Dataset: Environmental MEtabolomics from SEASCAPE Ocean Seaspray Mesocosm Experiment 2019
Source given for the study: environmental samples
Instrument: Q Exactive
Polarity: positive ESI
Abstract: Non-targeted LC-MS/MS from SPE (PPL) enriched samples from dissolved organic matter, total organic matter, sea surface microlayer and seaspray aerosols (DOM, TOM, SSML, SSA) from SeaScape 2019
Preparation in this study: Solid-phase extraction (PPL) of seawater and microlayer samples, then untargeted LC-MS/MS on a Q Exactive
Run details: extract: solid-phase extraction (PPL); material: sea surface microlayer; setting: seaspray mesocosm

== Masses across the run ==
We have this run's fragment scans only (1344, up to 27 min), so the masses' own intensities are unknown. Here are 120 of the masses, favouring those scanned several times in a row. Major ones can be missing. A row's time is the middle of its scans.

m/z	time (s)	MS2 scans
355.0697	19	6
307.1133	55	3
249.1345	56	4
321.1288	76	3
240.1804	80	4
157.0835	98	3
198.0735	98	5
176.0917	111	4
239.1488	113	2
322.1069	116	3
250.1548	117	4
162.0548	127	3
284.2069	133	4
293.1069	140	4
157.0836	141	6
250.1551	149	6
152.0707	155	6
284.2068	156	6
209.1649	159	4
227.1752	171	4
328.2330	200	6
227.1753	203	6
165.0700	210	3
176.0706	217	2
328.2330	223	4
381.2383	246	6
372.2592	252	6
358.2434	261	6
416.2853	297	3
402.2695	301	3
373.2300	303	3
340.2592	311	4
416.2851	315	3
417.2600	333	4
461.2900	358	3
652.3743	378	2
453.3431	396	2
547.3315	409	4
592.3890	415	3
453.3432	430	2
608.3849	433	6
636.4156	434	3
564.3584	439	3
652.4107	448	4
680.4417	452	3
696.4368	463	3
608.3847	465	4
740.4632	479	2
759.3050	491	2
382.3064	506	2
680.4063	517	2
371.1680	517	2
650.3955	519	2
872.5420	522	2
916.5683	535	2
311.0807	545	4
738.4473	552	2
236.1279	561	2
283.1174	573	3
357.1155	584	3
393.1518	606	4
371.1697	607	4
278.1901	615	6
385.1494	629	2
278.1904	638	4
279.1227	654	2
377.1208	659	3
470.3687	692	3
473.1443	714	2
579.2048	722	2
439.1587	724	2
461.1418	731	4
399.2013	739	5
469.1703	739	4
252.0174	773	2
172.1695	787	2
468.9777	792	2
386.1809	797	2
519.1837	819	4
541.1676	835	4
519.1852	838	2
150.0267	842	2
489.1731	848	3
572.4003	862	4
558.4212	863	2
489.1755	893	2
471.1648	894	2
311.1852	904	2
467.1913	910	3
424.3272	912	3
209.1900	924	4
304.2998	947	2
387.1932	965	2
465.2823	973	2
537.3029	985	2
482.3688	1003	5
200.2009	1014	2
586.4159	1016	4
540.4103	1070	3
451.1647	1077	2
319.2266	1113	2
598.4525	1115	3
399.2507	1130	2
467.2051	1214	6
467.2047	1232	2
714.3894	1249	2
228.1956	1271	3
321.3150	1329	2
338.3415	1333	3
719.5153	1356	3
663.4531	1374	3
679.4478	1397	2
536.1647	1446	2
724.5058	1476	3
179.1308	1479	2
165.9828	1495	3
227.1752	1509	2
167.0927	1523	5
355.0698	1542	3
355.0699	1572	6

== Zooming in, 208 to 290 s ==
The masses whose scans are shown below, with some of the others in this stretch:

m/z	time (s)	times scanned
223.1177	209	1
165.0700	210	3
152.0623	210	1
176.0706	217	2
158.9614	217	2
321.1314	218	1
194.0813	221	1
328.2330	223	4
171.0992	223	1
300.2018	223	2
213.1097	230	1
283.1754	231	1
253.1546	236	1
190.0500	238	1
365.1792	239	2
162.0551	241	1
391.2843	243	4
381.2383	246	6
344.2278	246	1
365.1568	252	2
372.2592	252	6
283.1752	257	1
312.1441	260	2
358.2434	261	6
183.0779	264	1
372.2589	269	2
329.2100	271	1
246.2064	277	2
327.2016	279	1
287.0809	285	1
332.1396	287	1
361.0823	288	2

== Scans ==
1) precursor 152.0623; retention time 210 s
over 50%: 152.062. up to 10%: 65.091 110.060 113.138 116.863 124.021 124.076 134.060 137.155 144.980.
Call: Not annotated.

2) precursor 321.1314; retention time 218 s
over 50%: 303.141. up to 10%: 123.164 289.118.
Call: Ion formula probably C12H26KO7+. Another ion of the same compound would help confirm this.

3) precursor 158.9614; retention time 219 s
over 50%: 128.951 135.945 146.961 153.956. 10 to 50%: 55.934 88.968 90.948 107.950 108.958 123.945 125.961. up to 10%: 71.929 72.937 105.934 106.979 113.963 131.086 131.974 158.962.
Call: Likely salt cluster ion. (p = 0.80)

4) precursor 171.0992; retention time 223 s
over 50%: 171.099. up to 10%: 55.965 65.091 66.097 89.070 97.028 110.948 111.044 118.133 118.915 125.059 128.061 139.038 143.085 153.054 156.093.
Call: By mass alone: 111.044 C6H7O2+, 97.028 C5H5O2+.

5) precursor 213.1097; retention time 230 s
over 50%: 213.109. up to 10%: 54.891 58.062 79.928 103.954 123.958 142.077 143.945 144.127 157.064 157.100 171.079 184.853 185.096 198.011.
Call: Ion formula probably C9H18NaO4+. Another ion of the same compound would help confirm this.

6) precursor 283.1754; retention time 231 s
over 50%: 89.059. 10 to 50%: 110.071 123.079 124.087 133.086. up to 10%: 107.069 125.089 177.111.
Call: Likely Hexaethylene glycol, OCCOCCOCCOCCOCCOCCO or a close isomer (C12H26O7, [M+H]+). (p = 0.71). Likely class: Organooxygen compounds.
Annotated peaks: m/z 89.059 C4H9O2+ | m/z 107.069 C4H11O3+ | m/z 133.086 C6H13O3+
Candidates for C12H26O7 [M+H]+, with the chance of each: 0.40 Hexaethylene glycol, OCCOCCOCCOCCOCCOCCO | 0.60 none of these

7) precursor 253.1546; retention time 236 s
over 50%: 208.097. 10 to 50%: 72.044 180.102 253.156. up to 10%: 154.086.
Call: Ion C13H21N2O3+, likely [M+H]+ of C13H20N2O3; structure open. (p = 0.75).
Annotated peaks: m/z 72.044 C3H6NO+ | m/z 154.086 C8H12NO2+ | m/z 180.102 C10H14NO2+ | m/z 208.097 C11H14NO3+ | m/z 253.156 C13H21N2O3+ precursor
Candidates for C13H20N2O3 [M+H]+, with the chance of each: 0.06 COc1ccc(OC(=O)N(C)C)c(CN(C)C)c1 | 0.04 COc1ccc(CN(C)C)c(OC(=O)N(C)C)c1 | 0.90 none of these

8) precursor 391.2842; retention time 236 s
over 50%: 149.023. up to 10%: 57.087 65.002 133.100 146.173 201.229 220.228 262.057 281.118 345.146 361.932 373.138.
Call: Ion C24H39O4+, likely [M+H]+ of C24H38O4; structure open. (p = 0.86). Likely class: Benzene and substituted derivatives.
Annotated peaks: m/z 65.002 C4HO+ | m/z 149.023 C8H5O3+
Candidates for C24H38O4 [M+H]+, with the chance of each: 0.07 Dioctyl Phthalate, CCCCCCCCOC(=O)c1ccccc1C(=O)OCCCCCCCC | 0.06 Diisooctyl phthalate, CC(C)CCCCCOC(=O)c1ccccc1C(=O)OCCCCCC(C)C | 0.87 none of these

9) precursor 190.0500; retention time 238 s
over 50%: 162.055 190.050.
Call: Tentatively Kynurenic acid, O=C(O)c1cc(=O)c2ccccc2[nH]1 (C10H7NO3, [M+H]+). (p = 0.52).
Annotated peaks: m/z 162.055 C9H8NO2+ | m/z 190.050 C10H8NO3+ precursor
Candidates for C10H7NO3 [M+H]+, with the chance of each: 0.52 Kynurenic acid, O=C(O)c1cc(=O)c2ccccc2[nH]1 | 0.06 8-hydroxy-2-quinolinecarboxylic acid, O=C(O)c1ccc2cccc(O)c2n1 | 0.42 none of these

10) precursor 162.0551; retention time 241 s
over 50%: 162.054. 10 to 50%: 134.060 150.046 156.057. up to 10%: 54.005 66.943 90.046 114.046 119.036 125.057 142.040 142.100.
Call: Ion formula probably C9H8NO2+.

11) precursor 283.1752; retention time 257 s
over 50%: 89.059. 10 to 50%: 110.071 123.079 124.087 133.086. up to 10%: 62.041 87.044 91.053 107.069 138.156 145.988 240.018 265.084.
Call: Likely Hexaethylene glycol, OCCOCCOCCOCCOCCOCCO or a close isomer (C12H26O7, [M+H]+). (p = 0.70). Likely class: Organooxygen compounds.
Annotated peaks: m/z 87.044 C4H7O2+ | m/z 89.059 C4H9O2+ | m/z 91.053 C7H7+ | m/z 107.069 C4H11O3+ | m/z 133.086 C6H13O3+
Candidates for C12H26O7 [M+H]+, with the chance of each: 0.39 Hexaethylene glycol, OCCOCCOCCOCCOCCOCCO | 0.61 none of these

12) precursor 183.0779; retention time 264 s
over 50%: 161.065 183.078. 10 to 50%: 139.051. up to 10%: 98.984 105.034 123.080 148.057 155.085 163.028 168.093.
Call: Composition C11H12NaO+; not identified further. Another ion of the same compound would help confirm this.

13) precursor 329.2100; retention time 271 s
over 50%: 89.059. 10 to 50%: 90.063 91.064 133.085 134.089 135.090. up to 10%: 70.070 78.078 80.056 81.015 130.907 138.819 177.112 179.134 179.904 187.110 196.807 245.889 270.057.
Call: By mass alone: 133.085 C6H13O3+, 89.059 C4H9O2+.

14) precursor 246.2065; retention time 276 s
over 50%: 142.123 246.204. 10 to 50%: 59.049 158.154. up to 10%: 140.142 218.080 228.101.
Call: Candidate ion formulas, none certain: C13H28NO3+ 0.60. If C13H28NO3+: fragments: 158.154 C9H20NO+, 142.123 C8H16NO+, 140.142 C9H18N+, 59.049 C3H7O+.

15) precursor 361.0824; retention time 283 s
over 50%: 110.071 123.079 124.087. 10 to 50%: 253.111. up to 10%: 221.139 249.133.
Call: By mass alone: 124.087 C6H10N3+, 110.071 C5H8N3+.

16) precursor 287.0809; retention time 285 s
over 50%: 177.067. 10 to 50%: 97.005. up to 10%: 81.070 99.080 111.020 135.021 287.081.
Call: Likely CCC1(COP(C)(=O)OC)COP(C)(=O)OC1 (C9H20O6P2, [M+H]+). (p = 0.78). Likely class: Organooxygen compounds.
Annotated peaks: m/z 81.070 C6H9+ | m/z 97.005 CH6O3P+ | m/z 99.080 C6H11O+ | m/z 111.020 C2H8O3P+ | m/z 135.021 C4H8O3P+ | m/z 177.067 C7H14O3P+ | m/z 287.081 C9H21O6P2+ precursor
Candidates for C9H20O6P2 [M+H]+, with the chance of each: 0.78 CCC1(COP(C)(=O)OC)COP(C)(=O)OC1 | 0.22 none of these

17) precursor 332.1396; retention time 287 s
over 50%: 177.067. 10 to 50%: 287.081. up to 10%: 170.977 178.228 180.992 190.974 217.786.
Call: Ion formula probably C13H24NaO8+. What was isolated is the M+1 isotope of that ion. (p = 0.63)

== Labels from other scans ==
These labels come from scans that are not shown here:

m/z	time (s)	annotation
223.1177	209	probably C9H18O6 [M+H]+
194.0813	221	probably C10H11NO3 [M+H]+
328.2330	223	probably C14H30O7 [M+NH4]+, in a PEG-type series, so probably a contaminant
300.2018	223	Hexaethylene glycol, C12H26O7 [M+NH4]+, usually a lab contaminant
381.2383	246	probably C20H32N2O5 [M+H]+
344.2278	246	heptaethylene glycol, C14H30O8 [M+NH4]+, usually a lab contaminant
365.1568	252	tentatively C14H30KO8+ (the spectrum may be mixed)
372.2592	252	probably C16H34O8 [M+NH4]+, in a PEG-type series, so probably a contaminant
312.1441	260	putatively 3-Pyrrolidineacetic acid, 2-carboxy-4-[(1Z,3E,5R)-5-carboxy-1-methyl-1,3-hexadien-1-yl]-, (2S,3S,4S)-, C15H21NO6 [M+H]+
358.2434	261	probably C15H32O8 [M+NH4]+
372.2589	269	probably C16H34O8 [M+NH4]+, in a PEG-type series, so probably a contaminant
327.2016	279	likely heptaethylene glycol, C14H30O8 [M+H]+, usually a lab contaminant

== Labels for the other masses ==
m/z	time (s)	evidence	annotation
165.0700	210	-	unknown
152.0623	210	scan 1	unknown
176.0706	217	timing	probably [M+H-H2O]+ of the molecule that gives 194.0813 (C10H11NO3)
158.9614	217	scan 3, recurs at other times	probably a salt cluster ion (perhaps background, or a peak's tail)
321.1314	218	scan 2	tentatively C12H26KO7+
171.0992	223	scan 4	unknown
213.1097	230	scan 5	tentatively C9H18NaO4+
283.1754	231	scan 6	likely Hexaethylene glycol or an isomer, C12H26O7 [M+H]+, usually a lab contaminant
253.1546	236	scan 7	probably C13H20N2O3 [M+H]+
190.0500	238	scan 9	tentatively Kynurenic acid, C10H7NO3 [M+H]+
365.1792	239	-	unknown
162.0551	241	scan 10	tentatively C9H8NO2+
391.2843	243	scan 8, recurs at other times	probably C24H38O4 [M+H]+ (perhaps background, or a peak's tail)
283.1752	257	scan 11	likely Hexaethylene glycol or an isomer, C12H26O7 [M+H]+, usually a lab contaminant
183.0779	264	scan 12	probably C11H12NaO+
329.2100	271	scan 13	unknown
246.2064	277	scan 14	unknown
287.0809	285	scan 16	likely CCC1(COP(C)(=O)OC)COP(C)(=O)OC1, C9H20O6P2 [M+H]+, usually a lab contaminant
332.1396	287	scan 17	perhaps an isotope peak of C13H24NaO8+
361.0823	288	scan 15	unknown

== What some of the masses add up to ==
- At 221 s, 2 masses probably come from one molecule, C10H11NO3: 194.0813 [M+H]+ and 176.0706 [M+H-H2O]+.